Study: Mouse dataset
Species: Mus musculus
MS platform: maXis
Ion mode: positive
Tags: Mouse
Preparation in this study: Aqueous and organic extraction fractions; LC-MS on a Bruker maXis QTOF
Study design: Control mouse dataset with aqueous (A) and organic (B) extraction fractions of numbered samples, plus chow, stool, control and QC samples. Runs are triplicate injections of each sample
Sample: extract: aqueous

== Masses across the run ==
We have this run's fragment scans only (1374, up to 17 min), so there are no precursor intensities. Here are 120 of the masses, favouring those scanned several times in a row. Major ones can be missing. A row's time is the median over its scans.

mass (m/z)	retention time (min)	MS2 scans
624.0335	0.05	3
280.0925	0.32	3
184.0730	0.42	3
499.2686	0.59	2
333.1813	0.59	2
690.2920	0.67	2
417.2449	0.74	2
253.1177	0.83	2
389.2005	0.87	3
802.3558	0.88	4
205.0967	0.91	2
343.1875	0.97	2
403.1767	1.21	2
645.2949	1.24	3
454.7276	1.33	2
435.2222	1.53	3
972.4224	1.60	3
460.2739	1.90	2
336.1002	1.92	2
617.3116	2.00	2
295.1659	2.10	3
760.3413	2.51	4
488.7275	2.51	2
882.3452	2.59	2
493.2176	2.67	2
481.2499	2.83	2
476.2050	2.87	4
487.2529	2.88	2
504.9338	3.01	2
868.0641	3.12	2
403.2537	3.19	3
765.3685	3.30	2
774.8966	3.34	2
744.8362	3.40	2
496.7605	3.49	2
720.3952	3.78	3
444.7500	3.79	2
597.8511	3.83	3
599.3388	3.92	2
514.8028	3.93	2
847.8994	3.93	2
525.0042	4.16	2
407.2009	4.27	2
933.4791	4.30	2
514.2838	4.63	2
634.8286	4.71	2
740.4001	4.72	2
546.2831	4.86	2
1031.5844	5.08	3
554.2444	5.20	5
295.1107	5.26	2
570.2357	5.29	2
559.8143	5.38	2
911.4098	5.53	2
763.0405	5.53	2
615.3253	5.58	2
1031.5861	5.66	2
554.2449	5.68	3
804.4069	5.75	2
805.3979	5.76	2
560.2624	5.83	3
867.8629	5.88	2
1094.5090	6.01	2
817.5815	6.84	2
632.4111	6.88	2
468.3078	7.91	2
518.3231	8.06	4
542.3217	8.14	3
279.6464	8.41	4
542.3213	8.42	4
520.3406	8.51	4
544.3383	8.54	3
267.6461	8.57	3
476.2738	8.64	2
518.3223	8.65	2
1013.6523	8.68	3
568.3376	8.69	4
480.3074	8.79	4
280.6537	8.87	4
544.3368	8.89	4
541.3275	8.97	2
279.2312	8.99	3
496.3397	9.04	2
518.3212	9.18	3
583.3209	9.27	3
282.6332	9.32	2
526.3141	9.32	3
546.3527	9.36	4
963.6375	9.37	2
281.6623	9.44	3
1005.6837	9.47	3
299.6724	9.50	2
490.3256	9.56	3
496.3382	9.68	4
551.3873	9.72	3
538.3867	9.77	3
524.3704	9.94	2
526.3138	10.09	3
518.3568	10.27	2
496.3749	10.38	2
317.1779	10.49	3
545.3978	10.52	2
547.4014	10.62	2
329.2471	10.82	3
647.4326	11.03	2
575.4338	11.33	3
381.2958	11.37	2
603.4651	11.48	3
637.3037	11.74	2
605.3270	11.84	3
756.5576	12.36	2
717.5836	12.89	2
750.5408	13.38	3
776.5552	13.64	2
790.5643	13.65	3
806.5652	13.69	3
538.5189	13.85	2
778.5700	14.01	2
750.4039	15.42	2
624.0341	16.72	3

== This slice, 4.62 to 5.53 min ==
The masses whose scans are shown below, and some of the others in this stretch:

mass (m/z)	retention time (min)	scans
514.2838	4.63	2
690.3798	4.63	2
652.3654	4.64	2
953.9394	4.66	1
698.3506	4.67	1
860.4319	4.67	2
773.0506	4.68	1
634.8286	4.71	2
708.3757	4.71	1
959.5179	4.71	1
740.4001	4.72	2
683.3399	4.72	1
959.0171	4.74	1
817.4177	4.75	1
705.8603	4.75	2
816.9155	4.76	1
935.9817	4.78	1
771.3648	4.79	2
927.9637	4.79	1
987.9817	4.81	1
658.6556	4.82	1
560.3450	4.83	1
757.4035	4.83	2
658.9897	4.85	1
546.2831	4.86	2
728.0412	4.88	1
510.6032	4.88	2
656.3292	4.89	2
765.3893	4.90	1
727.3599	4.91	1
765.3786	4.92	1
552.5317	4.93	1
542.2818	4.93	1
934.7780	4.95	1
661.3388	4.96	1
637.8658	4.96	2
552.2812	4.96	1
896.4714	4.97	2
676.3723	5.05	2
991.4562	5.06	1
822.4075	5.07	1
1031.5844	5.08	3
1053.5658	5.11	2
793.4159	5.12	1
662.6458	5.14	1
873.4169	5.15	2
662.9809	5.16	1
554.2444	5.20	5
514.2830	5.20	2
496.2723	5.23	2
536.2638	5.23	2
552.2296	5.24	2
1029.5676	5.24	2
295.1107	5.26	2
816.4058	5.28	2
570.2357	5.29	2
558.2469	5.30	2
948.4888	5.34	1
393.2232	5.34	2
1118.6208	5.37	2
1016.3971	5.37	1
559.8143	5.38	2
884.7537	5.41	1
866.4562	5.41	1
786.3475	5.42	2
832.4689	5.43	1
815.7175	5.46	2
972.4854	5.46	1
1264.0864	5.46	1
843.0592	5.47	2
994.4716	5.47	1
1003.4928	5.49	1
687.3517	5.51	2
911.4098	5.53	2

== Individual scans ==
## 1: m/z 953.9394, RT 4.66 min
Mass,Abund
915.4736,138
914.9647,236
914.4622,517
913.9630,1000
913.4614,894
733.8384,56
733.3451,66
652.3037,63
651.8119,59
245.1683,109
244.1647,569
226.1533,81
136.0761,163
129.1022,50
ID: Small ions: 136.0761 C8H10NO+.

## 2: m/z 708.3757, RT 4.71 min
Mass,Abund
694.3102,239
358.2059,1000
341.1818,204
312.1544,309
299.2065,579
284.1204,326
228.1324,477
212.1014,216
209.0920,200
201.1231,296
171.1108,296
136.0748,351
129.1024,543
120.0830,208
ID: No confident match or formula.

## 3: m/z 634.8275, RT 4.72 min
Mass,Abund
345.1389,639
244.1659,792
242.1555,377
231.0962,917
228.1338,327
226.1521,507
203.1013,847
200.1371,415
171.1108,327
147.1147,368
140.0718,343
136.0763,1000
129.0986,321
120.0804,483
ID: Small ions: 136.0763 C8H10NO+.

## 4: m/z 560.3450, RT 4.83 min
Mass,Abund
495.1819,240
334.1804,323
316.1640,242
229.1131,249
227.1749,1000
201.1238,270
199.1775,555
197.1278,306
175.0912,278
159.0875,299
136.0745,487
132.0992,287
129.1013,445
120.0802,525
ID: No confident match or formula.

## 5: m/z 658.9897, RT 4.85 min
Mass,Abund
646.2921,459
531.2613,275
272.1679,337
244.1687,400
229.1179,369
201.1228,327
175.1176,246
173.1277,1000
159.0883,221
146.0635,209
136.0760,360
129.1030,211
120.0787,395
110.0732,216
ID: Small ions: 136.0760 C8H10NO+.

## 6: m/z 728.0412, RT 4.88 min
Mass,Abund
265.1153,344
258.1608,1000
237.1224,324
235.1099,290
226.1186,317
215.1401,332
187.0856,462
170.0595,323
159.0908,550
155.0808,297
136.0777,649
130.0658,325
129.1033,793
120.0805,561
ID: Small ions: 159.0908 C10H11N2+, 130.0658 C9H8N+.

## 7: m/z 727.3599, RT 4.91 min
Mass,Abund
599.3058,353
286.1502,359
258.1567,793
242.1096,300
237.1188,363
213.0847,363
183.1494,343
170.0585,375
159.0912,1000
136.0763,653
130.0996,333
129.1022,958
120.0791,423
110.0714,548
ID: Small ions: 159.0912 C10H11N2+, 136.0763 C8H10NO+.

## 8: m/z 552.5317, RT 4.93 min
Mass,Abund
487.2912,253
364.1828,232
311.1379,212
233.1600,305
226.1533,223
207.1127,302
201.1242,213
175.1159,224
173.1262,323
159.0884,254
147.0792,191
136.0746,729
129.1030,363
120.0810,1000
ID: Unassigned.

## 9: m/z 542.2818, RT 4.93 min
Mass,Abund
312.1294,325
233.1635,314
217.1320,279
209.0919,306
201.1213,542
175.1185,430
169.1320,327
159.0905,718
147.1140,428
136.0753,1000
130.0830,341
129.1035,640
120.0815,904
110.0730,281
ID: Small ions: 159.0905 C10H11N2+.

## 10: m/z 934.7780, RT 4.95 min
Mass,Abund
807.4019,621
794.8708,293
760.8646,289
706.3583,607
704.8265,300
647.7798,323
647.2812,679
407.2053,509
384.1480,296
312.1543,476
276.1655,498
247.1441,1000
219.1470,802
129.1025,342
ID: No confident match or formula.

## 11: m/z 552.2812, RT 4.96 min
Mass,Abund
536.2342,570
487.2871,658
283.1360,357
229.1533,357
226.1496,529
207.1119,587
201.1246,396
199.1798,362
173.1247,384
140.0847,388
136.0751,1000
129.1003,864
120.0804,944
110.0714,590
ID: Ion formula probably C29H38N5O6+.
Fragment ions:
  m/z 283.1360 C21H17N+•
  m/z 229.1533 C11H21N2O3+
  m/z 226.1496 C6H20N5O4+
  m/z 207.1119 C11H15N2O2+
  m/z 201.1246 C12H15N3+•
  m/z 199.1798 C11H23N2O+
  m/z 136.0751 C8H10NO+
  m/z 110.0714 C5H8N3+

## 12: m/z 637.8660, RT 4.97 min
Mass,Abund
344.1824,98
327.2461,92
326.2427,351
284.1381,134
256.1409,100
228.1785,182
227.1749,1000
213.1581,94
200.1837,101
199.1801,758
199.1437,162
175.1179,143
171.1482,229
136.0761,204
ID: Small ions: 136.0761 C8H10NO+.

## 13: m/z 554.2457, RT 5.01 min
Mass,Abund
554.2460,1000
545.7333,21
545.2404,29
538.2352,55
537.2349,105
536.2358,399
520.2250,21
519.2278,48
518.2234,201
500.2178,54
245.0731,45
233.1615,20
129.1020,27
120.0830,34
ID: Mass differences fit H2O to 536.2358, 2 H2O to 518.2234.

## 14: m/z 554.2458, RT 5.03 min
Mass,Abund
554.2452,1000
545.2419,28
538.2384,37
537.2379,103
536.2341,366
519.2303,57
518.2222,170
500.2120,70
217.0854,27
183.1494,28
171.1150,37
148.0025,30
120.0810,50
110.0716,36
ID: Ranked ion formulas (unconfirmed): C27H37N3NaO8+ 0.53. The first would be C27H37N3O8 as [M+Na]+. Assuming C27H37N3NaO8+: assigned product ions: 536.2341 C27H35N3NaO7+, 217.0854 C13H13O3+, 183.1494 C10H19N2O+, 110.0716 C5H8N3+. Mass differences fit H2O to 536.2341, 2 H2O to 518.2222, 3 H2O to 500.2120.

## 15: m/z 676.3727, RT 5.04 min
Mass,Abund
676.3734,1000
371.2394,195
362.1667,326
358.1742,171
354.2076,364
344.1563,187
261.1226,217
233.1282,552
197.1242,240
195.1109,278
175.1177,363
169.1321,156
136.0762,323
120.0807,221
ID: Small ions: 136.0762 C8H10NO+.

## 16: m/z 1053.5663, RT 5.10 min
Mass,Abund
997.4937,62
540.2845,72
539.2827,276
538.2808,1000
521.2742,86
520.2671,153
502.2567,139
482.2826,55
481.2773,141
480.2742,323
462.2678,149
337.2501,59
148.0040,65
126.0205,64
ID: Ion formula C52H90N2NaO14S2+; adduct and structure open. Some main peaks are unassigned, so the spectrum may be mixed.

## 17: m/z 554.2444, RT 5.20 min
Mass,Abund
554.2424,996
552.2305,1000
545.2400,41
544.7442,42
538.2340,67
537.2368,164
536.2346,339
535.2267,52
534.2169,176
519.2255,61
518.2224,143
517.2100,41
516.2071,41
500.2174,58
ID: Mass differences fit H2O to 536.2346, 2 H2O to 518.2224.

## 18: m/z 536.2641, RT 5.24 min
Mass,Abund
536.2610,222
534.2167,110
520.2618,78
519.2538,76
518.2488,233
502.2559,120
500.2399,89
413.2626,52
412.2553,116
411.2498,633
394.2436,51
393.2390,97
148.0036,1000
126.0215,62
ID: Tentatively CC(CCC(=O)NCCS(=O)(=O)O)C1CCC2C3C(O)CC4CC(O)CCC4(C)C3CC(=O)C12C or a related isomer (C26H43NO7S, [M+Na]+). Likely class: Steroids and steroid derivatives.
Fragment ions:
  m/z 536.2610 C26H43NNaO7S+ precursor
  m/z 411.2498 C24H36NaO4+
  m/z 126.0215 C2H8NO3S+

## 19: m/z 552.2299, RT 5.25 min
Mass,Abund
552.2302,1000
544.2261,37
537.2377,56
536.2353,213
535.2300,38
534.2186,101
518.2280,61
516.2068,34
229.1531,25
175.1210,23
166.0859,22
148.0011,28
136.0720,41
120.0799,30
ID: Ranked ion formulas (unconfirmed): C27H35N3NaO8+ 0.26; C27H33F3N3O6+ 0.26. Mass differences fit H2O to 534.2186, 2 H2O to 516.2068.

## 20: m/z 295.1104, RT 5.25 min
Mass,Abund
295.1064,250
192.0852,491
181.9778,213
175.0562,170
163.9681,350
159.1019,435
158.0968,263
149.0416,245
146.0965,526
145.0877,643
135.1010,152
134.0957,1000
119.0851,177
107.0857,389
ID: Ion C14H19N2O3S+, likely [M+H]+ of C14H18N2O3S; structure open.
Fragment ions:
  m/z 175.0562 C11H11S+
  m/z 159.1019 C8H15O3+
  m/z 158.0968 C11H12N+
  m/z 149.0416 C9H9S+
  m/z 146.0965 C10H12N+
  m/z 145.0877 C10H11N+•
  m/z 134.0957 C9H12N+
  m/z 119.0851 C9H11+
  m/z 107.0857 C8H11+

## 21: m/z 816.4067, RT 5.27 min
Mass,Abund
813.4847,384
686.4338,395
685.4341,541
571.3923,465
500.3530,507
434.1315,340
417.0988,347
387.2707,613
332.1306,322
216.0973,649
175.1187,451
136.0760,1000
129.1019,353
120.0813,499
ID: Small ions: 136.0760 C8H10NO+.

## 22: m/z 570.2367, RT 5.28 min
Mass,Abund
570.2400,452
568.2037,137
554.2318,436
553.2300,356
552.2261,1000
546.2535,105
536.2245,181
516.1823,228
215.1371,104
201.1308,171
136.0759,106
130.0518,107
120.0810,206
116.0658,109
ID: Mass differences fit H2O to 552.2261. Small ions: 136.0759 C8H10NO+.

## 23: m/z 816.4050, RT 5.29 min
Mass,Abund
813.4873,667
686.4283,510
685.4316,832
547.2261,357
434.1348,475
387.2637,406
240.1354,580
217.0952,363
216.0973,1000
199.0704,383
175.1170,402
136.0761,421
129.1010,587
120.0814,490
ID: Small ions: 136.0761 C8H10NO+.

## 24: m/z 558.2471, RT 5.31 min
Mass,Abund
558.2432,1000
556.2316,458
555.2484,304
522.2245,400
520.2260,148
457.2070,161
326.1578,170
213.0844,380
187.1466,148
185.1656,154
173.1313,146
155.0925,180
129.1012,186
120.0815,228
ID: Appears at about the same time as scan 18, and the two masses fit one molecule, C26H43NO7S, as [M+Na]+ there and [M+2Na-H]+ here. From this scan alone: Mass differences fit 2 H2O to 522.2245. Small ions: 173.1313 C13H17+.

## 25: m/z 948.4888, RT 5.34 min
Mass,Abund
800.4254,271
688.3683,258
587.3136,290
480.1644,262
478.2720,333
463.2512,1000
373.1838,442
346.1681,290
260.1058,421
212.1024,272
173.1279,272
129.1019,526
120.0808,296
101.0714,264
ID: Small ions: 101.0714 C4H9N2O+.

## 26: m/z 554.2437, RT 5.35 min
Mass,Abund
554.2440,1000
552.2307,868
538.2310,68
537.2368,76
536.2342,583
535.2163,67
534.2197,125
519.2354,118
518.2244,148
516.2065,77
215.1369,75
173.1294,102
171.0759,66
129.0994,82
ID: Ranked ion formulas (unconfirmed): C27H35F3N3O6+ 0.11. Mass differences fit H2O to 536.2342, 2 H2O to 518.2244. Small ions: 171.0759 C7H11N2O3+.

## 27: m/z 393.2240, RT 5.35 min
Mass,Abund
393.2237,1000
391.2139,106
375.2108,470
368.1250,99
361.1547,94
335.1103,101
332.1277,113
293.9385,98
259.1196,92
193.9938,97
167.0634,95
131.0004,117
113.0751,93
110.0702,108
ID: Ion formula probably C20H34NaO6+.

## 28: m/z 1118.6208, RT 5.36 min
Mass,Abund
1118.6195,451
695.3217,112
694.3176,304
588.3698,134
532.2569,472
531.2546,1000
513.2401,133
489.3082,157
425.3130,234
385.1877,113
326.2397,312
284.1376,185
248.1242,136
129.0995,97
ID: Ion formula probably C56H84N11O13+.
Chance of each structure for C56H83N11O13 [M+H]+:
  CC(C)CC(N)C(=O)NC(CC(C)C)C(=O)NC(C(=O)NC(C(=O)NC(Cc1ccc(O)cc1)C(=O)N1CCCC1C(=O)NC(Cc1c[nH]c2ccccc12)C(=O)NC(C(=O)NC(CCC(N)=O)C(=O)O)C(C)O)C(C)C)C(C)C (in silico) (13%)
  something else (87%)

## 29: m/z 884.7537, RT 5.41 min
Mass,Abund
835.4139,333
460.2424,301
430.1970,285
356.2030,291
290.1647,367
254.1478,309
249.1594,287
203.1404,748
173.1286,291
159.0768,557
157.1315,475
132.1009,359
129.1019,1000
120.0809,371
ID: Unassigned.

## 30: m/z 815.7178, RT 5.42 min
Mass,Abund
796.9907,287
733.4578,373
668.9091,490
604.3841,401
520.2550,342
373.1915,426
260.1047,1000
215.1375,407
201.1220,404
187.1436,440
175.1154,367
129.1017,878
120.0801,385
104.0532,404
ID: Not annotated.

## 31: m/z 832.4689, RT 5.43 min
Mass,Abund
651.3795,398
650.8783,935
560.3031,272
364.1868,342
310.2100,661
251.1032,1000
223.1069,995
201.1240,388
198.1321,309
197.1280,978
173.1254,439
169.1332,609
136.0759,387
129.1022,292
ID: Small ions: 136.0759 C8H10NO+.

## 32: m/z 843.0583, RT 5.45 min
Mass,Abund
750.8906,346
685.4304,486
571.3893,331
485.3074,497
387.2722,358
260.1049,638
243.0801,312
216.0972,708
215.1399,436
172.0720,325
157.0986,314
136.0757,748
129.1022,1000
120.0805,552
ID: Small ions: 136.0757 C8H10NO+.

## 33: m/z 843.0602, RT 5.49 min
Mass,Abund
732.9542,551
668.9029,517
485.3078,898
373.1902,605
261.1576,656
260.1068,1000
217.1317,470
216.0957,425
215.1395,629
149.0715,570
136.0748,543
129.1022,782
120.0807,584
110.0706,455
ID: Small ions: 110.0706 C5H8N3+.

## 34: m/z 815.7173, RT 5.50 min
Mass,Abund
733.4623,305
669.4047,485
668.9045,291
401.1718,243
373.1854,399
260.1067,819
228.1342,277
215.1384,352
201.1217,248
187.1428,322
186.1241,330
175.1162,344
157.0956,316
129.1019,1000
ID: No annotation.

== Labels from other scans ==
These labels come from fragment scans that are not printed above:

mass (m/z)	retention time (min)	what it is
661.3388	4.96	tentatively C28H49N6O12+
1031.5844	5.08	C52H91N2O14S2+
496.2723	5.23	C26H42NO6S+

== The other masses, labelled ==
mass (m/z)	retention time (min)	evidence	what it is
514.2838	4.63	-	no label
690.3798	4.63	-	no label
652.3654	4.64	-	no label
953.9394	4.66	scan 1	no label
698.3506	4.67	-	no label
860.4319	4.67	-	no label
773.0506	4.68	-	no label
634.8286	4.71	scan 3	no label
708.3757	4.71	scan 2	no label
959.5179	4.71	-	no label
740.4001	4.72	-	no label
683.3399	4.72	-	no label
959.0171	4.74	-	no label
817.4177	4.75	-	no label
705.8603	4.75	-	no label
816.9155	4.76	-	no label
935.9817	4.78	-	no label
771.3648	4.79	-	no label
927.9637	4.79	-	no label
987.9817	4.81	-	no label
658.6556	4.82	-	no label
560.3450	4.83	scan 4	no label
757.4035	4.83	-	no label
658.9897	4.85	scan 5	no label
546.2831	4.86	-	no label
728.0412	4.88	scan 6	no label
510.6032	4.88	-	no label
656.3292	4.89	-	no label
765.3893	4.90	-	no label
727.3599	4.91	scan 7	no label
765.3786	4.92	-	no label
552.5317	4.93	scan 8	no label
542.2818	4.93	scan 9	no label
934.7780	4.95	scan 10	no label
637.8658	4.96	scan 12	no label
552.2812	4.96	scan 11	tentatively C29H38N5O6+
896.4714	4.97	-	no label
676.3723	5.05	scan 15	no label
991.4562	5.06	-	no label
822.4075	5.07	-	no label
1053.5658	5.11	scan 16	probably C52H90N2NaO14S2+ (the spectrum may be mixed)
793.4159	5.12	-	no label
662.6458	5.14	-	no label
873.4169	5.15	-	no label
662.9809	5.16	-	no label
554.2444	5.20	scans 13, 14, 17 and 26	no label
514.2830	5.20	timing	probably [M+H]+ of the molecule that gives 536.2638 (C26H43NO7S)
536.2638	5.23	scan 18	tentatively CC(CCC(=O)NCCS(=O)(=O)O)C1CCC2C3C(O)CC4CC(O)CCC4(C)C3CC(=O)C12C or an isomer, C26H43NO7S [M+Na]+
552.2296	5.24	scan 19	no label
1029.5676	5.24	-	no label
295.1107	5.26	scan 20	probably C14H18N2O3S [M+H]+
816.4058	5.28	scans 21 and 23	no label
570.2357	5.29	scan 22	no label
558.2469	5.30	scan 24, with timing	probably [M+2Na-H]+ of the molecule that gives 536.2638 (C26H43NO7S)
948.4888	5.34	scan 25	no label
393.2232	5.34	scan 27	tentatively C20H34NaO6+
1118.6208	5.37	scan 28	tentatively C56H84N11O13+
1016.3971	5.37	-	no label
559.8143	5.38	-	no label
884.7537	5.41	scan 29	no label
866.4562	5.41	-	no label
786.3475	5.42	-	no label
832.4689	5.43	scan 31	no label
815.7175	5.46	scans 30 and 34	no label
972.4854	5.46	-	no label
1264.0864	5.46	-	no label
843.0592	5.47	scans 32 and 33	no label
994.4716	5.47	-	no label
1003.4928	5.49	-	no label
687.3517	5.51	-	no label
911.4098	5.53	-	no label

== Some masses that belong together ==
- At 5.23 min, 3 masses probably come from one molecule, tentatively CC(CCC(=O)NCCS(=O)(=O)O)C1CCC2C3C(O)CC4CC(O)CCC4(C)C3CC(=O)C12C or an isomer (C26H43NO7S): 536.2638 [M+Na]+, 514.2830 [M+H]+ and 558.2469 [M+2Na-H]+.